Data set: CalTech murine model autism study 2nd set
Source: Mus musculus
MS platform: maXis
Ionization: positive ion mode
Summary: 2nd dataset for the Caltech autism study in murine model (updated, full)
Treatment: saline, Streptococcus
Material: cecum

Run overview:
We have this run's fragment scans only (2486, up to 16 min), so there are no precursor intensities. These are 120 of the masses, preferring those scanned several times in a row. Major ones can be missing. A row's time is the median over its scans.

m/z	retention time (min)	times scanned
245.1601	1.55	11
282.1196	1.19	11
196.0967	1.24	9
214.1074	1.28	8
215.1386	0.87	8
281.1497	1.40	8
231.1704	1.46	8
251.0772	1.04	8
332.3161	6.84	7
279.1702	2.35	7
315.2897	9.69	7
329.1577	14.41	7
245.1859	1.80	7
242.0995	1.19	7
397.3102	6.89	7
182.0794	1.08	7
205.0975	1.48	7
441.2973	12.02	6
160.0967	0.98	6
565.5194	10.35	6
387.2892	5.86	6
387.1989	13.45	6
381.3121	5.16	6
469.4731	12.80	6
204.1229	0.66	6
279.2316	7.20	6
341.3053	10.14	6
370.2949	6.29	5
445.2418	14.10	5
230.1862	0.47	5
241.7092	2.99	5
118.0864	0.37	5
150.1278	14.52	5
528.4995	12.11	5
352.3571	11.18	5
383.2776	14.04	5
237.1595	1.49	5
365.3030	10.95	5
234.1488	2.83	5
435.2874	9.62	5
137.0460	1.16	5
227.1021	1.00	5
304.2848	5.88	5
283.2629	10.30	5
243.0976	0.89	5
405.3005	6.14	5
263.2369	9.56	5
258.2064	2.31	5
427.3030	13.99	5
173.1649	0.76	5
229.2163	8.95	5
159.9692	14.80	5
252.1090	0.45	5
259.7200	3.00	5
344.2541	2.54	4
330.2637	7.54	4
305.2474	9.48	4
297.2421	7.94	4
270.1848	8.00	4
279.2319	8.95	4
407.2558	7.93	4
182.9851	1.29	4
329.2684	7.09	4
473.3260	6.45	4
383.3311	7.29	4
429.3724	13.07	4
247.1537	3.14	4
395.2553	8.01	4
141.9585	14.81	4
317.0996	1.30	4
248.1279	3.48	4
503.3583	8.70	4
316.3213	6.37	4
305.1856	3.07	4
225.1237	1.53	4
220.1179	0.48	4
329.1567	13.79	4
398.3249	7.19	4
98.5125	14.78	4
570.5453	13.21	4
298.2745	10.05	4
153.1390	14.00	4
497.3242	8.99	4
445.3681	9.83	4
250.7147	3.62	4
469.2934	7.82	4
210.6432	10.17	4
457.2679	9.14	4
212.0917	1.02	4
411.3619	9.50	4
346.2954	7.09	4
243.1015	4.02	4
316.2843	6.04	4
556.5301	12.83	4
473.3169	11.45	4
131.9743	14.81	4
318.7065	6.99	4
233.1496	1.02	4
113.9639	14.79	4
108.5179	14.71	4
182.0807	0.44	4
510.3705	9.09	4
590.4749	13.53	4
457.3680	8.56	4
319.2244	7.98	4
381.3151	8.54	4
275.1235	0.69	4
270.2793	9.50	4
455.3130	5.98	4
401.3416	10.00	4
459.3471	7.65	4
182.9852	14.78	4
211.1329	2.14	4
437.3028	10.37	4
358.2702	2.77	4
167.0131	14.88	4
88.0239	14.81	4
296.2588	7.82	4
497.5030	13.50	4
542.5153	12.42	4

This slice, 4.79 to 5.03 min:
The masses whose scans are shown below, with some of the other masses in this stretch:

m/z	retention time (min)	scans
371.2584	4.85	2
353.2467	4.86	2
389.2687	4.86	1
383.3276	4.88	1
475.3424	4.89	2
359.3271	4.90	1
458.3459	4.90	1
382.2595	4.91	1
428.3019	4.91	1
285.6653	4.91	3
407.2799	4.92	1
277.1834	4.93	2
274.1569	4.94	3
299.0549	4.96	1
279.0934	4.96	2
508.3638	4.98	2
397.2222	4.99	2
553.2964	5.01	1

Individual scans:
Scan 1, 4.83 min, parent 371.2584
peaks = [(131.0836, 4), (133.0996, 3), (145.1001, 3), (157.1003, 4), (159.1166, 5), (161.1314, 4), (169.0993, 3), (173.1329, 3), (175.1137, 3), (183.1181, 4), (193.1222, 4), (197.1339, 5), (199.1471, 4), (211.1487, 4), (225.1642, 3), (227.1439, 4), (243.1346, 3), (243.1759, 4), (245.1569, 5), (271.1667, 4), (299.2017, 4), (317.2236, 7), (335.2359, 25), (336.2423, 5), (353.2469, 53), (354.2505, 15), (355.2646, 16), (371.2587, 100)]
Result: Level 3: related to the [M+H-H2O]+ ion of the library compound, CC(CCC(=O)O)C1CCC2C3CC(=O)C4CC(O)CCC4(C)C3CCC12C, with -H2 (-2.0157 Da). Ion formula C24H35O3+. Treat the relationship as a lead only.
Annotated peaks:
  m/z 157.1003 C12H13+
  m/z 159.1166 C12H15+
  m/z 173.1329 C13H17+
  m/z 183.1181 C14H15+
  m/z 197.1339 C15H17+
  m/z 199.1471 C15H19+
  m/z 211.1487 C16H19+
  m/z 225.1642 C17H21+
  m/z 227.1439 C16H19O+
  m/z 243.1759 C17H23O+
  m/z 335.2359 C24H31O+ (loss of 2 H2O)
  m/z 353.2469 C24H33O2+ (loss of H2O)
  m/z 371.2587 C24H35O3+ precursor

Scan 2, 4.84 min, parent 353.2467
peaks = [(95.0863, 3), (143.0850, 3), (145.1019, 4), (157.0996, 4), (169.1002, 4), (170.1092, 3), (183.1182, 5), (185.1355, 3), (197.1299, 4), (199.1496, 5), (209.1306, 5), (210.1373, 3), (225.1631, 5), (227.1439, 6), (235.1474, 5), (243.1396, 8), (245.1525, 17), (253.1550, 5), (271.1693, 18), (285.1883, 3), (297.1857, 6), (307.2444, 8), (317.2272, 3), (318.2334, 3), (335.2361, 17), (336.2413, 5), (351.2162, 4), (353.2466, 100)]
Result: Composition C24H33O2+; not identified further.
Annotated peaks:
  m/z 95.0863 C7H11+
  m/z 143.0850 C11H11+
  m/z 145.1019 C11H13+
  m/z 169.1002 C13H13+
  m/z 170.1092 C13H14+•
  m/z 183.1182 C14H15+
  m/z 199.1496 C15H19+
  m/z 225.1631 C17H21+
  m/z 227.1439 C16H19O+
  m/z 235.1474 C18H19+
  m/z 243.1396 C16H19O2+
  m/z 245.1525 C16H21O2+
  m/z 271.1693 C18H23O2+ (loss of C6H10)
  m/z 297.1857 C20H25O2+ (loss of C4H8)
  m/z 307.2444 C23H31+ (loss of CH2O2)
  m/z 317.2272 C24H29+ (loss of 2 H2O)
  m/z 318.2334 C24H30+•
  m/z 335.2361 C24H31O+ (loss of H2O)
  m/z 353.2466 C24H33O2+ precursor

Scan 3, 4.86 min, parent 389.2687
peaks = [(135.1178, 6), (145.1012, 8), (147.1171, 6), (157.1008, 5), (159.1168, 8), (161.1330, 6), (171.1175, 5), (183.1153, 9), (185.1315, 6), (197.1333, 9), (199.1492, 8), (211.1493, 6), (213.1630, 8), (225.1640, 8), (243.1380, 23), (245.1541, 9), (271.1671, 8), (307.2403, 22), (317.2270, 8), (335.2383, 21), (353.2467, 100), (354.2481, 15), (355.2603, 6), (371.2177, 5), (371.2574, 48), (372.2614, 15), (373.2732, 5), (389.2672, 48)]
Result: Composition C24H37O4+; not identified further.
Annotated peaks:
  m/z 135.1178 C10H15+
  m/z 145.1012 C11H13+
  m/z 147.1171 C11H15+
  m/z 157.1008 C12H13+
  m/z 159.1168 C12H15+
  m/z 161.1330 C12H17+
  m/z 171.1175 C13H15+
  m/z 185.1315 C14H17+
  m/z 197.1333 C15H17+
  m/z 199.1492 C15H19+
  m/z 211.1493 C16H19+
  m/z 213.1630 C16H21+
  m/z 225.1640 C17H21+
  m/z 243.1380 C16H19O2+
  m/z 245.1541 C16H21O2+
  m/z 307.2403 C23H31+
  m/z 317.2270 C24H29+
  m/z 335.2383 C24H31O+ (loss of 3 H2O)
  m/z 353.2467 C24H33O2+ (loss of 2 H2O)
  m/z 371.2574 C24H35O3+ (loss of H2O)
  m/z 389.2672 C24H37O4+ precursor

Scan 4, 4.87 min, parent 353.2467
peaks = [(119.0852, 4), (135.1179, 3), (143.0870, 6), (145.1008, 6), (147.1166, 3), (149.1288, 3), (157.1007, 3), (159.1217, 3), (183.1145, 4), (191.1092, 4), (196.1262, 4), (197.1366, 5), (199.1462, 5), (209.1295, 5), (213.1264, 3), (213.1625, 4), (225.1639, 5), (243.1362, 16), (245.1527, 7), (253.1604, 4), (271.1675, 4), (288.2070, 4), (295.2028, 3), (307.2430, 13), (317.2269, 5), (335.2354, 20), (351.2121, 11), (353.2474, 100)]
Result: Composition C24H33O2+; not identified further.
Candidates for C24H36O4 [M+H-2H2O]+, with the chance of each:
  3,12-Diketocholanic acid, CC(CCC(=O)O)C1CCC2C3CCC4CC(=O)CCC4(C)C3CC(=O)C12C: 0.16
  7,12-Dioxo-5beta-cholan-24-oic acid, CC(CCC(=O)O)C1CCC2C3C(=O)CC4CCCCC4(C)C3CC(=O)C12C: 0.06
  other: 0.78
Annotated peaks:
  m/z 119.0852 C9H11+
  m/z 135.1179 C10H15+
  m/z 143.0870 C11H11+
  m/z 145.1008 C11H13+
  m/z 147.1166 C11H15+
  m/z 157.1007 C12H13+
  m/z 196.1262 C15H16+•
  m/z 213.1264 C15H17O+
  m/z 213.1625 C16H21+
  m/z 225.1639 C17H21+
  m/z 245.1527 C16H21O2+
  m/z 253.1604 C18H21O+
  m/z 288.2070 C19H28O2+•
  m/z 307.2430 C23H31+ (loss of CH2O2)
  m/z 317.2269 C24H29+ (loss of 2 H2O)
  m/z 335.2354 C24H31O+ (loss of H2O)
  m/z 353.2474 C24H33O2+ precursor

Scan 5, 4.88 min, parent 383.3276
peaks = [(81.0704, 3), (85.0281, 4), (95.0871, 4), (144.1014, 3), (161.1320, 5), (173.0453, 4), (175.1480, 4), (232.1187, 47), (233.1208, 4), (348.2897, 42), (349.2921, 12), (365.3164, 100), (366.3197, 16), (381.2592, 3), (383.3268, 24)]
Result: Ion C22H43N2O3+, likely [M+H]+ of C22H42N2O3; structure open.
Annotated peaks:
  m/z 161.1320 C12H17+
  m/z 348.2897 C22H38NO2+ (loss of H2O + NH3)
  m/z 365.3164 C22H41N2O2+ (loss of H2O)
  m/z 383.3268 C22H43N2O3+ precursor

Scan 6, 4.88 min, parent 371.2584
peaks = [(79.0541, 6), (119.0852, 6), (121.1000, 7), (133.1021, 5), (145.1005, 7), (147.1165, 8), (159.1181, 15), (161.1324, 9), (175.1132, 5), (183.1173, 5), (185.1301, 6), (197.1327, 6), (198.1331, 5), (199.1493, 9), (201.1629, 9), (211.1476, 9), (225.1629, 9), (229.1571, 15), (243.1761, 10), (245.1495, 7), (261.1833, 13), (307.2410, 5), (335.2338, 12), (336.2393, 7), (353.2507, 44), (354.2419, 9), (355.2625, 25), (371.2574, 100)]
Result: Likely 3-Dehydrocholic acid, CC(CCC(=O)O)C1CCC2C3C(O)CC4CC(=O)CCC4(C)C3CC(O)C12C or a close isomer (C24H38O5, [M+H-2H2O]+). Class: Steroids and steroid derivatives.
Candidates for C24H38O5 [M+H-2H2O]+, with the chance of each:
  3-Dehydrocholic acid, CC(CCC(=O)O)C1CCC2C3C(O)CC4CC(=O)CCC4(C)C3CC(O)C12C: 0.36
  CC(CCC(=O)O)C1CCC2C3CCC4CC(O)CC(=O)C4(C)C3CC(O)C12C: 0.07
  3alpha,12beta-Dihydroxy-11-oxo-5beta-cholan-24-oic Acid, CC(CCC(=O)O)C1CCC2C3CCC4CC(O)CCC4(C)C3C(=O)C(O)C12C: 0.05
  6beta,12alpha-Dihydroxy-3-oxo-5beta-cholan-24-oic Acid, CC(CCC(=O)O)C1CCC2C3CC(O)C4CC(=O)CCC4(C)C3CC(O)C12C: 0.04
  other: 0.48
Annotated peaks:
  m/z 79.0541 C6H7+
  m/z 119.0852 C9H11+
  m/z 133.1021 C10H13+
  m/z 145.1005 C11H13+
  m/z 147.1165 C11H15+
  m/z 159.1181 C12H15+
  m/z 161.1324 C12H17+
  m/z 175.1132 C12H15O+
  m/z 183.1173 C14H15+
  m/z 197.1327 C15H17+
  m/z 199.1493 C15H19+
  m/z 201.1629 C15H21+
  m/z 211.1476 C16H19+
  m/z 225.1629 C17H21+
  m/z 243.1761 C17H23O+
  m/z 261.1833 C17H25O2+
  m/z 307.2410 C23H31+ (loss of CH2O2 + H2O)
  m/z 353.2507 C24H33O2+ (loss of H2O)
  m/z 371.2574 C24H35O3+ precursor

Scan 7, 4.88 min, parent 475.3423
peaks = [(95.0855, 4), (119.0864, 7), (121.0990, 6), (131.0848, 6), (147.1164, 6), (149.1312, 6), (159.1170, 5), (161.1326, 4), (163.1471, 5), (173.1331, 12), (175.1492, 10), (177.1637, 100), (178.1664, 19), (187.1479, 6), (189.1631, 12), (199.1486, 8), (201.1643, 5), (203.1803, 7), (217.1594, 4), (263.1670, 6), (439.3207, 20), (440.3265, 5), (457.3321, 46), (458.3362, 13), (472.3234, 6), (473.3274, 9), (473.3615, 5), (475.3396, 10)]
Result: Ion C29H47O5+, likely [M+H]+ of C29H46O5; structure open.
Annotated peaks:
  m/z 95.0855 C7H11+
  m/z 119.0864 C9H11+
  m/z 131.0848 C10H11+
  m/z 147.1164 C11H15+
  m/z 159.1170 C12H15+
  m/z 161.1326 C12H17+
  m/z 173.1331 C13H17+
  m/z 175.1492 C13H19+
  m/z 177.1637 C13H21+
  m/z 187.1479 C14H19+
  m/z 189.1631 C14H21+
  m/z 199.1486 C15H19+
  m/z 201.1643 C15H21+
  m/z 203.1803 C15H23+
  m/z 217.1594 C15H21O+
  m/z 439.3207 C29H43O3+ (loss of 2 H2O)
  m/z 457.3321 C29H45O4+ (loss of H2O)
  m/z 475.3396 C29H47O5+ precursor

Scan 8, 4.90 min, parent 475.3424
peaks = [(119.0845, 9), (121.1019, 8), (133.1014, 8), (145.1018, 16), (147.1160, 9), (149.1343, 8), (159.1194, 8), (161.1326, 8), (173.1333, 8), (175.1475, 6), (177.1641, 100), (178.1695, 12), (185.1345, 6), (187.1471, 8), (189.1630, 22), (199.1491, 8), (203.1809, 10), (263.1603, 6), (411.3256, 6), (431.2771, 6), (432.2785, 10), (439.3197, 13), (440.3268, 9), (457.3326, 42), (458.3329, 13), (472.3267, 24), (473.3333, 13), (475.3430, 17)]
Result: Composition C29H47O5+; not identified further.
Annotated peaks:
  m/z 119.0845 C9H11+
  m/z 121.1019 C9H13+
  m/z 133.1014 C10H13+
  m/z 145.1018 C11H13+
  m/z 147.1160 C11H15+
  m/z 161.1326 C12H17+
  m/z 173.1333 C13H17+
  m/z 175.1475 C13H19+
  m/z 177.1641 C13H21+
  m/z 187.1471 C14H19+
  m/z 189.1630 C14H21+
  m/z 199.1491 C15H19+
  m/z 203.1809 C15H23+
  m/z 411.3256 C28H43O2+ (loss of CH2O2 + H2O)
  m/z 431.2771 C26H39O5+ (loss of C3H8)
  m/z 439.3197 C29H43O3+ (loss of 2 H2O)
  m/z 457.3326 C29H45O4+ (loss of H2O)
  m/z 475.3430 C29H47O5+ precursor

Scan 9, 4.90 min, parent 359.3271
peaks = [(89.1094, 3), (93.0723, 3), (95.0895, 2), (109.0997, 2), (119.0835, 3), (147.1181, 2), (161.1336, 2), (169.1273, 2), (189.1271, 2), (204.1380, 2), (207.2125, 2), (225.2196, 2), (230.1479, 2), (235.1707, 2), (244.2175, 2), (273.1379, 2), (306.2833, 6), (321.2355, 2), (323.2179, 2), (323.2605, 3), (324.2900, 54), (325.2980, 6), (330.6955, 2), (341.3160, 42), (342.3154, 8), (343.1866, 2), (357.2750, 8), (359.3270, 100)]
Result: Best ion formula, uncertain: C20H43N2O3+.
Annotated peaks:
  m/z 147.1181 C11H15+
  m/z 161.1336 C12H17+
  m/z 189.1271 C13H17O+
  m/z 324.2900 C20H38NO2+ (loss of H2O + NH3)
  m/z 341.3160 C20H41N2O2+ (loss of H2O)
  m/z 359.3270 C20H43N2O3+ precursor

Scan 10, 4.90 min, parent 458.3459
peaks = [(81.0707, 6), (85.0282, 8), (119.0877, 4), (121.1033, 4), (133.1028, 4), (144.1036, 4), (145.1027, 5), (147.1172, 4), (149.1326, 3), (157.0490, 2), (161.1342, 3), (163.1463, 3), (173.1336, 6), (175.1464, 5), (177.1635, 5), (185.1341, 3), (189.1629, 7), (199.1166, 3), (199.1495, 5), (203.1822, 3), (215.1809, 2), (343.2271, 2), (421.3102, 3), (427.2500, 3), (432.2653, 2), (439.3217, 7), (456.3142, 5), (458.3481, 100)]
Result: Fragments are those of a acylcarnitine. Mass fits CAR 18:1;O2, C25H47NO6, as [M+H]+. Only the carbons, unsaturation and extra oxygens of the chain are known.
Annotated peaks:
  m/z 81.0707 C6H9+
  m/z 85.0282 C4H5O2+
  m/z 147.1172 C11H15+
  m/z 149.1326 C11H17+
  m/z 157.0490 C7H9O4+
  m/z 173.1336 C13H17+
  m/z 177.1635 C13H21+
  m/z 185.1341 C14H17+
  m/z 189.1629 C14H21+
  m/z 199.1495 C15H19+
  m/z 215.1809 C16H23+
  m/z 458.3481 C25H48NO6+ precursor

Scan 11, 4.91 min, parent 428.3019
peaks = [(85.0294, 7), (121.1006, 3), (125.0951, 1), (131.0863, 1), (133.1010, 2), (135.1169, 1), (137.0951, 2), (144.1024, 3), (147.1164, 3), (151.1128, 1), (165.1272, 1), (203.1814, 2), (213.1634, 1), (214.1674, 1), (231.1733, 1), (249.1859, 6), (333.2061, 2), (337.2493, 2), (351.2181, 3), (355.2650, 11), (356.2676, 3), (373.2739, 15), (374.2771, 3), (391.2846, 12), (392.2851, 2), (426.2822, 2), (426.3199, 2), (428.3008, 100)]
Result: Fragments are those of a acylcarnitine. Mass fits CAR 16:2;O2, C23H41NO6, as [M+H]+. Only the carbons, unsaturation and extra oxygens of the chain are known.
Annotated peaks:
  m/z 85.0294 C4H5O2+
  m/z 121.1006 C9H13+
  m/z 125.0951 C8H13O+
  m/z 131.0863 C10H11+
  m/z 133.1010 C10H13+
  m/z 135.1169 C10H15+
  m/z 137.0951 C9H13O+
  m/z 144.1024 C7H14NO2+
  m/z 147.1164 C11H15+
  m/z 151.1128 C10H15O+
  m/z 165.1272 C11H17O+
  m/z 203.1814 C15H23+
  m/z 213.1634 C16H21+
  m/z 231.1733 C16H23O+
  m/z 249.1859 C16H25O2+
  m/z 333.2061 C20H29O4+
  m/z 351.2181 C20H31O5+
  m/z 428.3008 C23H42NO6+ precursor

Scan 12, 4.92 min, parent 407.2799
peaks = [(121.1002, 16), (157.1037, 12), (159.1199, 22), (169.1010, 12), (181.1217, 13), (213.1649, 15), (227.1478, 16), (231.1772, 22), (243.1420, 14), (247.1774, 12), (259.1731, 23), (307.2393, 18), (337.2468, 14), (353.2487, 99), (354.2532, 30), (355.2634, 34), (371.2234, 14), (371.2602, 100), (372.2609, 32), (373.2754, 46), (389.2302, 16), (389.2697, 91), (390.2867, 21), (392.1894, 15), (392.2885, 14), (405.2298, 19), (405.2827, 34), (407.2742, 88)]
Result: Comes out with scan 6, and the two masses fit one molecule, C24H38O5, as [M+H-2H2O]+ there and [M+H]+ here. From this scan alone: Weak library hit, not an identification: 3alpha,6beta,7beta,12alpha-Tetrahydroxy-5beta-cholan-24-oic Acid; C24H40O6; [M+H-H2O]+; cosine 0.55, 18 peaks. Ranked ion formulas (unconfirmed): C24H39O5+ 0.93. Assuming C24H39O5+: fragments: 389.2697 C24H37O4+, 371.2602 C24H35O3+, 353.2487 C24H33O2+, 213.1649 C16H21+, 181.1217 C11H17O2+, 169.1010 C13H13+, 121.1002 C9H13+. Mass differences fit H2O to 389.2697, 2 H2O to 371.2602, 3 H2O to 353.2487.

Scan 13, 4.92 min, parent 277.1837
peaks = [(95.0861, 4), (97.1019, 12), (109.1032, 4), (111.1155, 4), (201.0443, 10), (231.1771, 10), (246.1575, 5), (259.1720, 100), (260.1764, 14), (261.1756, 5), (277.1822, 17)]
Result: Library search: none. Ranked ion formulas (unconfirmed): C14H29O3S+ 0.56. If right, neutral C14H28O3S, [M+H]+. Assuming C14H29O3S+: fragments: 259.1720 C14H27O2S+, 231.1771 C13H27OS+, 97.1019 C7H13+. Mass differences fit H2O to 259.1720.

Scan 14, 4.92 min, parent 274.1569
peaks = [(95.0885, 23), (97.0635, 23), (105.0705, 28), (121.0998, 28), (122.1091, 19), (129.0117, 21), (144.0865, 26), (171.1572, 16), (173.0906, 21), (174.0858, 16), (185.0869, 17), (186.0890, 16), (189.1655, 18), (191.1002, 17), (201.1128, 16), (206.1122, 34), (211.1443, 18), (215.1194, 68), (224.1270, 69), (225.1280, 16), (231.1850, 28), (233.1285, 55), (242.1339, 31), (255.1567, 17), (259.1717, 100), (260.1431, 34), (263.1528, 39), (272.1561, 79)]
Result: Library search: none. No formula scored well. By mass alone: 105.0705 C8H9+.

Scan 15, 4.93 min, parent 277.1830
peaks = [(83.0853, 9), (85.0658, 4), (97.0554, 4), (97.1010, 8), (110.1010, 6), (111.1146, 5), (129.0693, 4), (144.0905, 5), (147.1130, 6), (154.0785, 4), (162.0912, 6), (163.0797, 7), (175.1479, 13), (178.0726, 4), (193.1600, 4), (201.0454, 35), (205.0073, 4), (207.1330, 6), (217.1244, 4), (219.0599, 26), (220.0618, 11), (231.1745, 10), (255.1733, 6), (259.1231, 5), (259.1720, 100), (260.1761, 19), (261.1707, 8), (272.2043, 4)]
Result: Best ion formula, uncertain: C14H29O3S+.
Annotated peaks:
  m/z 83.0853 C6H11+
  m/z 97.1010 C7H13+
  m/z 163.0797 C7H15O2S+
  m/z 175.1479 C13H19+
  m/z 193.1600 C13H21O+
  m/z 217.1244 C11H21O2S+ (loss of C3H8O)
  m/z 259.1720 C14H27O2S+ (loss of H2O)

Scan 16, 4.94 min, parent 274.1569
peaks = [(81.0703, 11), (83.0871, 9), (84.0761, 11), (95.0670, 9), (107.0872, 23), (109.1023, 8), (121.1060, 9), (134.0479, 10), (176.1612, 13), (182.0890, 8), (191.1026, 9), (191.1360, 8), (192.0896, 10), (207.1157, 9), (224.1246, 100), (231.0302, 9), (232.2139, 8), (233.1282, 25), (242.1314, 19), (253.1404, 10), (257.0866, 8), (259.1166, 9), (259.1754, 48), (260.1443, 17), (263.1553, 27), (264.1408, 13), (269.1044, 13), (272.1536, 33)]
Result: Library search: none. No formula scored well. Mass differences fit CH4O to 242.1314. By mass alone: 109.1023 C8H13+, 81.0703 C6H9+.

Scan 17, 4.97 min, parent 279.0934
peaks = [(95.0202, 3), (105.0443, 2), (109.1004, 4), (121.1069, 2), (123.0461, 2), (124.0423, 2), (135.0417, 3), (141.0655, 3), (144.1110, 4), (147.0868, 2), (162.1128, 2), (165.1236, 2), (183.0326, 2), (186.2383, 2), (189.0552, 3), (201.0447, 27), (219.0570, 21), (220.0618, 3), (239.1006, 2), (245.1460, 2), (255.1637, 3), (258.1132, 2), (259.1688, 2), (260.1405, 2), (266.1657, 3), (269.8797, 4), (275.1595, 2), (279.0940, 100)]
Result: Composition C18H16OP+; not identified further.

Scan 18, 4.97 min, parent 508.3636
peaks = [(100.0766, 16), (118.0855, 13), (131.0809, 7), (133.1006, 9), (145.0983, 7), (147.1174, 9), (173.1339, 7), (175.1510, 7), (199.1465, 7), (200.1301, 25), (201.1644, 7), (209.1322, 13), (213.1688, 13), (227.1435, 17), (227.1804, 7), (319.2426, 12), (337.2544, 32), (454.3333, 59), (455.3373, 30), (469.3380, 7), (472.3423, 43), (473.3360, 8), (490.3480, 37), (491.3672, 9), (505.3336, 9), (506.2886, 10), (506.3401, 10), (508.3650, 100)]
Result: Ion C29H50NO6+, likely [M+H]+ of C29H49NO6; structure open. Class: Steroids and steroid derivatives.
Candidates for C29H49NO6 [M+H]+, with the chance of each:
  CC(C)OC(=O)CNC(=O)CCC(C)C1CCC2C3C(O)CC4CC(O)CCC4(C)C3CC(O)C12C: 0.18
  other: 0.82
Annotated peaks:
  m/z 100.0766 C5H10NO+
  m/z 118.0855 C5H12NO2+
  m/z 133.1006 C10H13+
  m/z 147.1174 C11H15+
  m/z 173.1339 C13H17+
  m/z 201.1644 C15H21+
  m/z 209.1322 C16H17+
  m/z 227.1435 C16H19O+
  m/z 227.1804 C17H23+
  m/z 454.3333 C29H44NO3+ (loss of 3 H2O)
  m/z 455.3373 C26H47O6+ (loss of C3H3N)
  m/z 469.3380 C26H47NO6+•
  m/z 472.3423 C29H46NO4+ (loss of 2 H2O)
  m/z 508.3650 C29H50NO6+ precursor

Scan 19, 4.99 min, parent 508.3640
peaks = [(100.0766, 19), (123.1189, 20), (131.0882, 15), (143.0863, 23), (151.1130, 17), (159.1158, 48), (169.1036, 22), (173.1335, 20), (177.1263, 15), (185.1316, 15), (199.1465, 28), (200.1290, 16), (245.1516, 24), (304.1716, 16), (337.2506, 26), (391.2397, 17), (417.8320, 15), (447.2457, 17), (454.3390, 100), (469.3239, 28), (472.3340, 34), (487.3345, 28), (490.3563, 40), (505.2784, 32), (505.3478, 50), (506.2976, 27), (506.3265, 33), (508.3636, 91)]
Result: Composition C29H50NO6+; not identified further. A better scan would help confirm this.

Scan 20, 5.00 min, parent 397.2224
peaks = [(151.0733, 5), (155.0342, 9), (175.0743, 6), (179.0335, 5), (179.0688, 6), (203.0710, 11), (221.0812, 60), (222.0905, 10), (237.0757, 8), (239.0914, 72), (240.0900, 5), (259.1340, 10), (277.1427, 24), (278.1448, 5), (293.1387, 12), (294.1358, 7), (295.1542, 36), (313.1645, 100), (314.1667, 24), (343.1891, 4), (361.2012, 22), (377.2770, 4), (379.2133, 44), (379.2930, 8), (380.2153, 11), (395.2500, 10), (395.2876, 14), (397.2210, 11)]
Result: Ion C21H33O7+, likely [M+H]+ of C21H32O7; structure open.
Annotated peaks:
  m/z 155.0342 C7H7O4+
  m/z 175.0743 C11H11O2+
  m/z 179.0335 C9H7O4+
  m/z 203.0710 C12H11O3+
  m/z 221.0812 C12H13O4+
  m/z 222.0905 C12H14O4+•
  m/z 237.0757 C12H13O5+
  m/z 239.0914 C12H15O5+
  m/z 277.1427 C16H21O4+
  m/z 293.1387 C16H21O5+
  m/z 295.1542 C16H23O5+
  m/z 313.1645 C16H25O6+ (loss of C5H8O)
  m/z 343.1891 C21H27O4+ (loss of 3 H2O)
  m/z 361.2012 C21H29O5+ (loss of 2 H2O)
  m/z 379.2133 C21H31O6+ (loss of H2O)
  m/z 397.2210 C21H33O7+ precursor

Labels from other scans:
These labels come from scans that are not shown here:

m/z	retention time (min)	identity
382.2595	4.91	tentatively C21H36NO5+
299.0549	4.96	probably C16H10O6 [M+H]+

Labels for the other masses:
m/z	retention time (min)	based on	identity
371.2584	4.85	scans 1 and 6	likely 3-Dehydrocholic acid or an isomer, C24H38O5 [M+H-2H2O]+
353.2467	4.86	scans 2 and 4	C24H33O2+
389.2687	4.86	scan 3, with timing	probably [M+H-H2O]+ of the molecule that gives 371.2584 (likely 3-Dehydrocholic acid or an isomer)
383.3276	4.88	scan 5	probably C22H42N2O3 [M+H]+
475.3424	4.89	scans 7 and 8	probably C29H46O5 [M+H]+
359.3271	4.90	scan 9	tentatively C20H43N2O3+
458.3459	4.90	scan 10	CAR 18:1;O2, C25H47NO6 [M+H]+
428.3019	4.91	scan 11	CAR 16:2;O2, C23H41NO6 [M+H]+
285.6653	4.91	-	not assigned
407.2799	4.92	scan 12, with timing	probably [M+H]+ of the molecule that gives 371.2584 (likely 3-Dehydrocholic acid or an isomer)
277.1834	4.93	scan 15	tentatively C14H29O3S+
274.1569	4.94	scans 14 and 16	not assigned
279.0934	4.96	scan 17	probably C18H16OP+
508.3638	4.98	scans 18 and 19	probably C29H49NO6 [M+H]+
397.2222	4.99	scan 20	probably C21H32O7 [M+H]+
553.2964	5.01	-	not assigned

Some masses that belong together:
- At 4.85 min, 3 masses probably come from one molecule, likely 3-Dehydrocholic acid or an isomer (C24H38O5): 371.2584 [M+H-2H2O]+, 407.2799 [M+H]+ and 389.2687 [M+H-H2O]+.